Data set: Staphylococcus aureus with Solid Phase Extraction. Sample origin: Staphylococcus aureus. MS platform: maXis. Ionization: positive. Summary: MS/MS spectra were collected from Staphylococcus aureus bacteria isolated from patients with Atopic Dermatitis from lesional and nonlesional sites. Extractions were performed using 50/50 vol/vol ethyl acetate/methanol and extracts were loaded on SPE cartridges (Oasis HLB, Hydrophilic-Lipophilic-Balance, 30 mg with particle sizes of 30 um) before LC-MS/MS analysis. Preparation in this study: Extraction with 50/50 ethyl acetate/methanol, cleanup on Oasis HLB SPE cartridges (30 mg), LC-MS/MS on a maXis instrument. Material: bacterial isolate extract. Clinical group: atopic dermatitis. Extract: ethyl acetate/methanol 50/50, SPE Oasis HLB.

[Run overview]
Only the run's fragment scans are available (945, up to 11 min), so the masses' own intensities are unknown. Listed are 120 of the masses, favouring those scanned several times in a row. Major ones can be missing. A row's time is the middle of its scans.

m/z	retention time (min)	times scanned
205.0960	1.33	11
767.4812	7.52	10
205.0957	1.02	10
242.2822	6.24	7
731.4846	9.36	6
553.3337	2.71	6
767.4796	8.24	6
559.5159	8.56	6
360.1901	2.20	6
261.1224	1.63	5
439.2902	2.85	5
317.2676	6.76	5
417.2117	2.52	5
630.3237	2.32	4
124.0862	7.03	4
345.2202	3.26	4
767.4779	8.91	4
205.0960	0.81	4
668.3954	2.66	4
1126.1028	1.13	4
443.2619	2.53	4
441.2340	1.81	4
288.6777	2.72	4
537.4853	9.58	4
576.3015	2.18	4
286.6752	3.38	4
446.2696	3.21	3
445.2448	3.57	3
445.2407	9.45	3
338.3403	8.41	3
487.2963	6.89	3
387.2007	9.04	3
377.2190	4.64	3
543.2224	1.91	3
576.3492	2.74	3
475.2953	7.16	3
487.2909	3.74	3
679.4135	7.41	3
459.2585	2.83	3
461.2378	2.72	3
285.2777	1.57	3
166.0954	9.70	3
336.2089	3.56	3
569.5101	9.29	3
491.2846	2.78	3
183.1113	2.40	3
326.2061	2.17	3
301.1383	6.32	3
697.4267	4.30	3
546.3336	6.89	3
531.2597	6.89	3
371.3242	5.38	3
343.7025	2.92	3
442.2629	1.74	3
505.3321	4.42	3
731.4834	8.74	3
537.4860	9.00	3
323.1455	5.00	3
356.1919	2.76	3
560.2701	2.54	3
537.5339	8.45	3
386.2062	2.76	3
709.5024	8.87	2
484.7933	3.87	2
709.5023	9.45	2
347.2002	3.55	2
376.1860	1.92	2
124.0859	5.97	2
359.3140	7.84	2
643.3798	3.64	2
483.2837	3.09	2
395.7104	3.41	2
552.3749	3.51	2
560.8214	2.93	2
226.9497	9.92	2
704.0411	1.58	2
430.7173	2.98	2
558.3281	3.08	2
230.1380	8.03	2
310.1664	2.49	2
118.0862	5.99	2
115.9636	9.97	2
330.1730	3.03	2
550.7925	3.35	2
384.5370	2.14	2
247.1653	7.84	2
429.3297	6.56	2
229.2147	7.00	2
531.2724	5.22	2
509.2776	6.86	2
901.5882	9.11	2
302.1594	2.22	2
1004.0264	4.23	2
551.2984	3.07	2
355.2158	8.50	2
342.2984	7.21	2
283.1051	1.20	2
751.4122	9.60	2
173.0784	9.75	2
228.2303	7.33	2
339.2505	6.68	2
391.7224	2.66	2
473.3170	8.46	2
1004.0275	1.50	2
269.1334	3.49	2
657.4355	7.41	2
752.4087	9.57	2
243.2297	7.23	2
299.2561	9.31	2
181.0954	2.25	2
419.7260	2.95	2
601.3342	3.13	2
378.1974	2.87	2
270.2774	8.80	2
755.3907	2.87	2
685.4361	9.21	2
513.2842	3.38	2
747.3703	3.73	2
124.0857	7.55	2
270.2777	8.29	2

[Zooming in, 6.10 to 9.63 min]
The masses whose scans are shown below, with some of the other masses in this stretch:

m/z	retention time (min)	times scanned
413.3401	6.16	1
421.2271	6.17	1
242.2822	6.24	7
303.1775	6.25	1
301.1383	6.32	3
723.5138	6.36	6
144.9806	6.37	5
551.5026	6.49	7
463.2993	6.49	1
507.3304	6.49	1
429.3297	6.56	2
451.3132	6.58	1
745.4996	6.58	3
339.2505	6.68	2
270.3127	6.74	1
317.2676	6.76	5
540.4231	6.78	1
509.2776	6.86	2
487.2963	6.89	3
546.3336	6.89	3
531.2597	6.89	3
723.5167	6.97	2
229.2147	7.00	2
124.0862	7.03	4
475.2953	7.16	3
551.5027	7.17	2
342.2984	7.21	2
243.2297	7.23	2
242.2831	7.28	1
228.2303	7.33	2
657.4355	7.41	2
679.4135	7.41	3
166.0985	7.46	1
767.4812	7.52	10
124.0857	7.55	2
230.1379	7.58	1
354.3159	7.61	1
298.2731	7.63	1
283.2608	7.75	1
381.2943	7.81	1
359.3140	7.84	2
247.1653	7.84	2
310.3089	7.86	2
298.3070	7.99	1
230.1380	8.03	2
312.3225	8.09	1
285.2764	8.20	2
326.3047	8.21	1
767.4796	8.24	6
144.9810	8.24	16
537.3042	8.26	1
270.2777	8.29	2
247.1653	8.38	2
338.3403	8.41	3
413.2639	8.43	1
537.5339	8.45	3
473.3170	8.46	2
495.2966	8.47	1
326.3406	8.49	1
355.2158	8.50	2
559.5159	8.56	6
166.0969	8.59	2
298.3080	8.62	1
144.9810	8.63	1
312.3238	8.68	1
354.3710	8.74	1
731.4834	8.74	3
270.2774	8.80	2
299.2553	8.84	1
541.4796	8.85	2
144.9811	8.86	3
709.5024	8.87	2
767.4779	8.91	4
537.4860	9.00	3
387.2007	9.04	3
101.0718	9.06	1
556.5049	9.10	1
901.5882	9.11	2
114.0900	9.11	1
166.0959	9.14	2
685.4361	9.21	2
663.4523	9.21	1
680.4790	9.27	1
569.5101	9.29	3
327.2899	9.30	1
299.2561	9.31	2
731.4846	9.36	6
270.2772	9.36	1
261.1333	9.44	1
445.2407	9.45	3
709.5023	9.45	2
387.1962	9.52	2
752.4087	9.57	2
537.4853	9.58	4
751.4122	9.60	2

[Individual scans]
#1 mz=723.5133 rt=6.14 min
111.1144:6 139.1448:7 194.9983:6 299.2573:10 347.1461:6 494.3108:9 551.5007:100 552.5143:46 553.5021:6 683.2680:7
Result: Ion formula probably C38H76O10P+.
Peak assignments:
  299.2573 = C18H35O3+
  551.5007 = C35H67O4+ (C3H9O6P lost)

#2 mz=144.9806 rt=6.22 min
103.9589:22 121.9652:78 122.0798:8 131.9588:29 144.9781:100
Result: Likely inorganic or metal-containing ion. (p = 0.80)

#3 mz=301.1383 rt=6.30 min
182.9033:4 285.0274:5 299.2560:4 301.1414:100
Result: Ion formula probably C16H22NaO4+. This scan alone may not settle the call.

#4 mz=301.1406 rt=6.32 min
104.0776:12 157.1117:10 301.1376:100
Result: Ion formula probably C16H22NaO4+. This scan alone may not settle the call.

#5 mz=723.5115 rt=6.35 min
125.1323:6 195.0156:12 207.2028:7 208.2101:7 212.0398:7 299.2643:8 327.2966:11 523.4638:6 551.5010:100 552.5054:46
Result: Likely formula C38H75O10P ([M+H]+, ion C38H76O10P+). (p = 0.79). Class: Glycerophospholipids.
Peak assignments:
  125.1323 = C9H17+
  551.5010 = C35H67O4+ (C3H9O6P lost)

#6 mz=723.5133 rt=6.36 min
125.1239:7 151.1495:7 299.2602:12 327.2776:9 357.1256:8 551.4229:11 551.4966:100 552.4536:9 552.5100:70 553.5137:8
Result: Ion formula probably C38H76O10P+.
Peak assignments:
  299.2602 = C18H35O3+

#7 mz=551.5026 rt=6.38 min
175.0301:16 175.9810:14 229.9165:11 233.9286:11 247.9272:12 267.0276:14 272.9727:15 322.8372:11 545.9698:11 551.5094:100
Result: Ion formula probably C36H63N4+. Much of the strong signal is not assigned to this ion.

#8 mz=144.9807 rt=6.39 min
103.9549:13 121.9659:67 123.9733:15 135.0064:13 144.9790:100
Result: Likely iron adduct ion: FeC3H7NO2+. This scan alone may not settle the call. (p = 0.93)

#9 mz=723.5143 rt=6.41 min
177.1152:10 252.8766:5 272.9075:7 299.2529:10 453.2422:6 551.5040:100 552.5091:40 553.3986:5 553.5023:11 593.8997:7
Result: Ion formula probably C38H76O10P+.
Peak assignments:
  551.5040 = C35H67O4+ (C3H9O6P lost)

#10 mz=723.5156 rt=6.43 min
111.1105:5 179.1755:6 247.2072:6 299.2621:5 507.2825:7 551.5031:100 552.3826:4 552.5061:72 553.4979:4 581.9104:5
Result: Ion formula probably C38H76O10P+.
Peak assignments:
  247.2072 = C17H27O+
  551.5031 = C35H67O4+ (C3H9O6P lost)

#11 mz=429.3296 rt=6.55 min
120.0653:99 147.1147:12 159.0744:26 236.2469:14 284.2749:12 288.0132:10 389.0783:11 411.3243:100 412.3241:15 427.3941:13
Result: Ion formula probably C23H45N2O5+. (p = 0.85).
Peak assignments:
  120.0653 = C4H10NO3+
  147.1147 = C11H15+
  159.0744 = C6H11N2O3+
  411.3243 = C23H43N2O4+ (H2O lost)

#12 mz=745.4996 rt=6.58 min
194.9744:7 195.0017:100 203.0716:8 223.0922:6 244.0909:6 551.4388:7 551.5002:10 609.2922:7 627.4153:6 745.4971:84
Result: Likely formula C38H75O10P ([M+Na]+, ion C38H75NaO10P+). (p = 0.86).
Peak assignments:
  195.0017 = C3H9NaO6P+
  203.0716 = C12H11O3+
  223.0922 = C10H16NaO4+
  745.4971 = C38H75NaO10P+ (precursor)

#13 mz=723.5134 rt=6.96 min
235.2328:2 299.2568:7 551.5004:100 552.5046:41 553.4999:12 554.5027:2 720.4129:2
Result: Ion formula probably C38H76O10P+.
Peak assignments:
  299.2568 = C18H35O3+
  551.5004 = C35H67O4+ (C3H9O6P lost)

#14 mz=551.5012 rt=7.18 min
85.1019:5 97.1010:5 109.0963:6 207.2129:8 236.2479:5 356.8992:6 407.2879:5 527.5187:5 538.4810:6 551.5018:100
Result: Low-mass fragments fit 97.1010 C7H13+, 85.1019 C6H13+. No confident formula. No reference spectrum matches.

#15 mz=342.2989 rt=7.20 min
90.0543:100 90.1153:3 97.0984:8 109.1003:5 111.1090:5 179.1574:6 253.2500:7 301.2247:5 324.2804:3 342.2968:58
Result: Ion formula C20H40NO3+; adduct and structure open. (p = 0.98).
Peak assignments:
  90.0543 = C3H8NO2+
  109.1003 = C8H13+
  253.2500 = C17H33O+ (C3H7NO2 lost)
  342.2968 = C20H40NO3+ (precursor)

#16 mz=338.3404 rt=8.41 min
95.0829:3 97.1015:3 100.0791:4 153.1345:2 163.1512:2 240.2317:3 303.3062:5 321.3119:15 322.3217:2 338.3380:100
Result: Likely the lipid FA 22:1 amide (C22H43NO, [M+H]+). (p = 0.90).
Peak assignments:
  97.1015 = C7H13+
  240.2317 = C15H30NO+ (C7H14 lost)
  303.3062 = C22H39+ (H2O + NH3 lost)
  321.3119 = C22H41O+ (NH3 lost)
  338.3380 = C22H44NO+ (precursor)

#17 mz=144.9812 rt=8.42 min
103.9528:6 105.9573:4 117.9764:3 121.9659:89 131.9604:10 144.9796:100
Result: Likely inorganic or metal-containing ion. (p = 0.80)

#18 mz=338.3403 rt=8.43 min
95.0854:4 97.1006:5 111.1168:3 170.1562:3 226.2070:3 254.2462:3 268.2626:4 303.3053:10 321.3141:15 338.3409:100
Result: Likely the lipid FA 22:1 amide (C22H43NO, [M+H]+). (p = 0.75).
Peak assignments:
  95.0854 = C7H11+
  97.1006 = C7H13+
  111.1168 = C8H15+
  254.2462 = C16H32NO+ (C6H12 lost)
  268.2626 = C17H34NO+ (C5H10 lost)
  303.3053 = C22H39+ (H2O + NH3 lost)
  321.3141 = C22H41O+ (NH3 lost)
  338.3409 = C22H44NO+ (precursor)

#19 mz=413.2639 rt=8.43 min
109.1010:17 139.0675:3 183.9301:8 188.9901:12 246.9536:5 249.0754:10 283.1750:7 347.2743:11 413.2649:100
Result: Candidate ion formulas, none certain: C19H42O7P+, score 0.16. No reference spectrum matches.

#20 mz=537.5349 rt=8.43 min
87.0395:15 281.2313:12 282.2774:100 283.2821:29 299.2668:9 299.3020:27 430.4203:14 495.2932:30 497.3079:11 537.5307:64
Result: [M+H]+ of C34H68N2O2; a weak lead is N-[2-(hexadecanoylamino)ethyl]hexadecanamide, CCCCCCCCCCCCCCCC(=O)NCCNC(=O)CCCCCCCCCCCCCCC or something close to it. This scan alone may not settle the call. (p = 0.63).
Peak assignments:
  282.2774 = C18H36NO+
  299.2668 = C17H35N2O2+
  299.3020 = C18H39N2O+
  537.5307 = C34H69N2O2+ (precursor)

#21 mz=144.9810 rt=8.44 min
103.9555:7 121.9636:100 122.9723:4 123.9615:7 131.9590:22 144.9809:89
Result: Likely inorganic or metal-containing ion. (p = 0.80)

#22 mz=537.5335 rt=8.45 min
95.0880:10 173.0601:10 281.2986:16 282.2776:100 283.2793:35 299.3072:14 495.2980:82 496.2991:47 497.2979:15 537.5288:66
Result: Ion formula probably C34H69N2O2+. This scan alone may not settle the call. Much of the strong signal is not assigned to this ion.

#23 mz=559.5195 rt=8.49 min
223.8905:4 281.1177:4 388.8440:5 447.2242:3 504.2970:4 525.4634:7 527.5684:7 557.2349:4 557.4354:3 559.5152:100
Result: Ion formula probably C34H68N2NaO2+. This ion alone may not settle the call.

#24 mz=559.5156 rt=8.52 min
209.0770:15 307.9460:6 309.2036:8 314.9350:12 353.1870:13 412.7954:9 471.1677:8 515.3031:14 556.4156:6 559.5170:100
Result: Ion formula C34H68N2NaO2+; adduct and structure open. This ion alone may not settle the call.

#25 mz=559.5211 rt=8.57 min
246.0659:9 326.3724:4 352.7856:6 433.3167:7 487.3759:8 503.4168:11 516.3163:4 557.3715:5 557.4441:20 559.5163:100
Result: Ion formula probably C34H68N2NaO2+. This ion alone may not settle the call.

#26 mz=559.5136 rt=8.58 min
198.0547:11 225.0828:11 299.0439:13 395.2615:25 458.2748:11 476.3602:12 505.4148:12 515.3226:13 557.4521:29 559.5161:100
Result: Ion formula probably C34H68N2NaO2+. This ion alone may not settle the call.

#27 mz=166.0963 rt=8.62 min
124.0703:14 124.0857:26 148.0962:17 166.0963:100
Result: Ion formula probably C8H12N3O+. This scan alone may not settle the call.

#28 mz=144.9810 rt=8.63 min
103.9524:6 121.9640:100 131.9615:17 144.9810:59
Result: Likely inorganic or metal-containing ion. (p = 0.80)

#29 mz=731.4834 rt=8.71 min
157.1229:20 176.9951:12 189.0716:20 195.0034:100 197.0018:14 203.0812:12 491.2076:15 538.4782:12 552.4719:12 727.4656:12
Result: Ion formula probably C37H73NaO10P+.
Peak assignments:
  157.1229 = C9H17O2+
  189.0716 = C6H14NaO5+

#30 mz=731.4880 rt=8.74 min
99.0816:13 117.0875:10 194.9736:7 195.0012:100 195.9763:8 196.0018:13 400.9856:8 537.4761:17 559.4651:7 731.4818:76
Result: Ion formula probably C37H73NaO10P+.
Peak assignments:
  99.0816 = C6H11O+
  195.0012 = C3H9NaO6P+
  731.4818 = C37H73NaO10P+ (precursor)

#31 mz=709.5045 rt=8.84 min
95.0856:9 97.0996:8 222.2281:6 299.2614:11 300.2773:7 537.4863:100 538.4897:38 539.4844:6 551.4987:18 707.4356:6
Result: Ion formula probably C37H74O10P+. (p = 0.61).
Peak assignments:
  95.0856 = C7H11+
  97.0996 = C7H13+
  537.4863 = C34H65O4+ (C3H9O6P lost)

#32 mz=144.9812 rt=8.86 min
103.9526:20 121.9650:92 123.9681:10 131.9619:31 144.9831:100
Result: Likely inorganic or metal-containing ion. (p = 0.80)

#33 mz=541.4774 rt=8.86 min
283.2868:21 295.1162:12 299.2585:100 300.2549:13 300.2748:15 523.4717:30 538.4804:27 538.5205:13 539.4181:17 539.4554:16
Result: Ion formula probably C33H65O5+.

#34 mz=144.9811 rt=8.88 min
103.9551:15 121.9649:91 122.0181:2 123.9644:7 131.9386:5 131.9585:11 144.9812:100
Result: Likely inorganic or metal-containing ion. (p = 0.80)

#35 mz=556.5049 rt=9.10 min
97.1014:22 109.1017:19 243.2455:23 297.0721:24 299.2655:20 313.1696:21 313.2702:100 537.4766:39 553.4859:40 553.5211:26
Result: Low-mass fragments fit 109.1017 C8H13+, 97.1014 C7H13+. No confident formula. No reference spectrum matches.

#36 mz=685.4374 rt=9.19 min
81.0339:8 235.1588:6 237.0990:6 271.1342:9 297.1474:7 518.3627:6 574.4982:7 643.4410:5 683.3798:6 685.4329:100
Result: Ion formula C42H63NaO4P+; adduct and structure open. This ion alone may not settle the call.

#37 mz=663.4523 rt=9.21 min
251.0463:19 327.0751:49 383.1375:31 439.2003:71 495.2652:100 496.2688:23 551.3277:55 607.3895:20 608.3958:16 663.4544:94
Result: Formula C42H63O4P, ion [M+H]+. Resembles Tris(2,4-di-tert-butylphenyl)phosphate (CC(C)(C)c1ccc(OP(=O)(Oc2ccc(C(C)(C)C)cc2C(C)(C)C)Oc2ccc(C(C)(C)C)cc2C(C)(C)C)c(C(C)(C)C)c1) but not peak for peak; possibly an isomer. Compound class: Organic phosphoric acids and derivatives.
Peak assignments:
  327.0751 = C18H16O4P+
  383.1375 = C22H24O4P+
  439.2003 = C26H32O4P+
  495.2652 = C30H40O4P+ (C12H24 lost)
  551.3277 = C34H48O4P+ (C8H16 lost)
  607.3895 = C38H56O4P+ (C4H8 lost)
  663.4544 = C42H64O4P+ (precursor)

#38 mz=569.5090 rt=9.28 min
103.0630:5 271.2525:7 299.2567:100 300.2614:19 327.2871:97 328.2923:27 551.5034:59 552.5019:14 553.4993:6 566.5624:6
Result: Ion formula probably C35H69O5+. This scan alone may not settle the call. (p = 0.89).
Peak assignments:
  299.2567 = C18H35O3+
  327.2871 = C20H39O3+
  551.5034 = C35H67O4+ (H2O lost)

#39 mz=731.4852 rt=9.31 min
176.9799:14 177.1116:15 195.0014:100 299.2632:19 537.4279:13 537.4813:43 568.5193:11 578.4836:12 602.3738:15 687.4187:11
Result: Ion formula probably C37H73NaO10P+.
Peak assignments:
  195.0014 = C3H9NaO6P+
  687.4187 = C34H65NaO10P+ (C3H8 lost)

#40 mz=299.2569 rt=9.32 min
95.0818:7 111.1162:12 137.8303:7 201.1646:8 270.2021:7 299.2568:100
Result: Ion formula probably C18H35O3+.

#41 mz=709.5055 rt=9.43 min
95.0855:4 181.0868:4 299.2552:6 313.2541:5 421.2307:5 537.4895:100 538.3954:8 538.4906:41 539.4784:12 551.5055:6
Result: Ion formula probably C37H74O10P+.
Peak assignments:
  95.0855 = C7H11+
  181.0868 = C10H13O3+
  299.2552 = C18H35O3+
  313.2541 = C22H33O+
  421.2307 = C20H38O7P+
  537.4895 = C34H65O4+ (C3H9O6P lost)
  551.5055 = C35H67O4+ (C2H7O6P lost)

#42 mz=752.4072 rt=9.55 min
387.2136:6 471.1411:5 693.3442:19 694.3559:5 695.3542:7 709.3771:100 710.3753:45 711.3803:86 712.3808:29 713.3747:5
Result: Candidate ion formulas, none certain: C47H62NO3S2+, score 0.16. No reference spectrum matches.

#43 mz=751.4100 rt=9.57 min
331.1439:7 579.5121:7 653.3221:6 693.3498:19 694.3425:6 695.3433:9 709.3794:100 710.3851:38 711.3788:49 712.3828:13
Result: No confident formula. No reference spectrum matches.

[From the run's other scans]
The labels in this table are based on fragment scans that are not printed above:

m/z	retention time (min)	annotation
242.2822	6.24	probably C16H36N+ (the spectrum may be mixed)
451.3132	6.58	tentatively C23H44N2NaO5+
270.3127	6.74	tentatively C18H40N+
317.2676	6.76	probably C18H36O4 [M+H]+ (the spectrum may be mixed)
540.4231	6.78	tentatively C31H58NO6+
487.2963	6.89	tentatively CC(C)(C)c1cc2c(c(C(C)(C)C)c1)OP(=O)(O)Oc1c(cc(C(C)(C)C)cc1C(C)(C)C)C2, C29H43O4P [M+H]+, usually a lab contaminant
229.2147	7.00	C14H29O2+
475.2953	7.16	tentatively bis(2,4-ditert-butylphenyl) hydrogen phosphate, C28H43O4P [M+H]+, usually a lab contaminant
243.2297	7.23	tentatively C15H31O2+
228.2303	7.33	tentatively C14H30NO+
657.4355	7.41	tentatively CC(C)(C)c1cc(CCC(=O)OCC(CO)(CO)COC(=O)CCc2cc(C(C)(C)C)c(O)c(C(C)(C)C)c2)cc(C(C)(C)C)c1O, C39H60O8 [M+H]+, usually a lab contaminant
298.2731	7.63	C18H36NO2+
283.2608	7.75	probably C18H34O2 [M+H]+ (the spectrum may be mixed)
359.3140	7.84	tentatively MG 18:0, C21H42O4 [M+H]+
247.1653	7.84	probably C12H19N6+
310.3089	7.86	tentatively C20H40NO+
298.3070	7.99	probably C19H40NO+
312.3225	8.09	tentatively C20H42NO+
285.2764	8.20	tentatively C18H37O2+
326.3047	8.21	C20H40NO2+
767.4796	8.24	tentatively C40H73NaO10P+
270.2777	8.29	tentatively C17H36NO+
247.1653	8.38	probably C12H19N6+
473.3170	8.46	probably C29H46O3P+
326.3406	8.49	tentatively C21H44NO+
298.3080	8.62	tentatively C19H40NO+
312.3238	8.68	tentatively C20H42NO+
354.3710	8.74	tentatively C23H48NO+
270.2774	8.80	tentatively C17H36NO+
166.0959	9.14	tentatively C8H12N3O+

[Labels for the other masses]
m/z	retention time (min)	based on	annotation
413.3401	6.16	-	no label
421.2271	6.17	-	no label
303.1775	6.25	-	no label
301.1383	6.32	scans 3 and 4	tentatively C16H22NaO4+
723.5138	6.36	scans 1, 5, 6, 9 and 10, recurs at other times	probably C38H75O10P [M+H]+ (perhaps background, or a peak's tail)
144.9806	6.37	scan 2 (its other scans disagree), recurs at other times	probably an inorganic or metal-containing ion (perhaps background, or a peak's tail)
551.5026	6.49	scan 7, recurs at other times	tentatively C36H63N4+ (the spectrum may be mixed) (perhaps background, or a peak's tail)
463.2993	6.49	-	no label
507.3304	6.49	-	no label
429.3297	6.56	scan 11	tentatively C23H45N2O5+
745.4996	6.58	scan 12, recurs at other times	probably C38H75O10P [M+Na]+ (perhaps background, or a peak's tail)
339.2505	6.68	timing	probably [M+Na]+ of the molecule that gives 317.2676 (C18H36O4)
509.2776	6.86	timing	probably [M+Na]+ of the molecule that gives 487.2963 (C29H43O4P), usually a lab contaminant
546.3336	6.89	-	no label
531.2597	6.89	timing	probably [M+2Na-H]+ of the molecule that gives 487.2963 (C29H43O4P), usually a lab contaminant
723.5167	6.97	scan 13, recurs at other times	tentatively C38H76O10P+ (perhaps background, or a peak's tail)
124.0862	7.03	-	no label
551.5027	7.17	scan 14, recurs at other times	no label (perhaps background, or a peak's tail)
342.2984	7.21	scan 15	C20H40NO3+
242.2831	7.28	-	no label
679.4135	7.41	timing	probably [M+Na]+ of the molecule that gives 657.4355 (C39H60O8), usually a lab contaminant
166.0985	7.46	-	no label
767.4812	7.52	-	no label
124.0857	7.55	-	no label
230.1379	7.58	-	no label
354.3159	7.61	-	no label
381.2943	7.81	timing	probably [M+Na]+ of the molecule that gives 359.3140 (tentatively MG 18:0)
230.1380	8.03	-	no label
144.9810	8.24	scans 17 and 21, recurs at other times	probably an inorganic or metal-containing ion (perhaps background, or a peak's tail)
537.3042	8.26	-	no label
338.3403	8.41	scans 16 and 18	likely FA 22:1 amide, C22H43NO [M+H]+, usually a lab contaminant
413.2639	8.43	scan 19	no label
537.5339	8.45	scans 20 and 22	tentatively N-[2-(hexadecanoylamino)ethyl]hexadecanamide or an isomer, C34H68N2O2 [M+H]+, usually a lab contaminant
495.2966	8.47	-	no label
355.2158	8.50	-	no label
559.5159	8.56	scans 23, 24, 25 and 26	tentatively C34H68N2NaO2+
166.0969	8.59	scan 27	tentatively C8H12N3O+
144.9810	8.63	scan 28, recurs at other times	probably an inorganic or metal-containing ion (perhaps background, or a peak's tail)
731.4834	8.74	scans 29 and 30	tentatively C37H73NaO10P+
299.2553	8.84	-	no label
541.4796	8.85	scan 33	tentatively C33H65O5+
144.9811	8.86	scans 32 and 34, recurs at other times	probably an inorganic or metal-containing ion (perhaps background, or a peak's tail)
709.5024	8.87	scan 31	tentatively C37H74O10P+
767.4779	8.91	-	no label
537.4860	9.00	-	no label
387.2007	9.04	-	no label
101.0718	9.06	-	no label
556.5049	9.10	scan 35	no label
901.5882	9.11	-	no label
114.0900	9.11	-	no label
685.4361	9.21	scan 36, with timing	probably [M+Na]+ of the molecule that gives 663.4523 (tentatively Tris(2,4-di-tert-butylphenyl)phosphate or an isomer), usually a lab contaminant
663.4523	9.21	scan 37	tentatively Tris(2,4-di-tert-butylphenyl)phosphate or an isomer, C42H63O4P [M+H]+, usually a lab contaminant
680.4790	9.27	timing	probably [M+NH4]+ of the molecule that gives 663.4523 (tentatively Tris(2,4-di-tert-butylphenyl)phosphate or an isomer), usually a lab contaminant
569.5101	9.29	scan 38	tentatively C35H69O5+
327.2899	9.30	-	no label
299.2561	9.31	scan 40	tentatively C18H35O3+
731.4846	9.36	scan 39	tentatively C37H73NaO10P+
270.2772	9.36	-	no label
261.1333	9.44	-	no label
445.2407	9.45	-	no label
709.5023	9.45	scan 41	tentatively C37H74O10P+
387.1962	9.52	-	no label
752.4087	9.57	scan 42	no label
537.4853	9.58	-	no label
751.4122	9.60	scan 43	no label

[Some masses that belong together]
- At 6.76 min, 2 masses probably come from one molecule, C18H36O4: 317.2676 [M+H]+ and 339.2505 [M+Na]+.
- At 6.89 min, 3 masses probably come from one molecule, tentatively CC(C)(C)c1cc2c(c(C(C)(C)C)c1)OP(=O)(O)Oc1c(cc(C(C)(C)C)cc1C(C)(C)C)C2 (C29H43O4P), usually a lab contaminant: 487.2963 [M+H]+, 509.2776 [M+Na]+ and 531.2597 [M+2Na-H]+.
- At 7.41 min, 2 masses probably come from one molecule, tentatively CC(C)(C)c1cc(CCC(=O)OCC(CO)(CO)COC(=O)CCc2cc(C(C)(C)C)c(O)c(C(C)(C)C)c2)cc(C(C)(C)C)c1O (C39H60O8), usually a lab contaminant: 657.4355 [M+H]+ and 679.4135 [M+Na]+.
- At 7.84 min, 2 masses probably come from one molecule, tentatively MG 18:0 (C21H42O4): 359.3140 [M+H]+ and 381.2943 [M+Na]+.
- At 9.21 min, 3 masses probably come from one molecule, tentatively Tris(2,4-di-tert-butylphenyl)phosphate or an isomer (C42H63O4P), usually a lab contaminant: 663.4523 [M+H]+, 685.4361 [M+Na]+ and 680.4790 [M+NH4]+.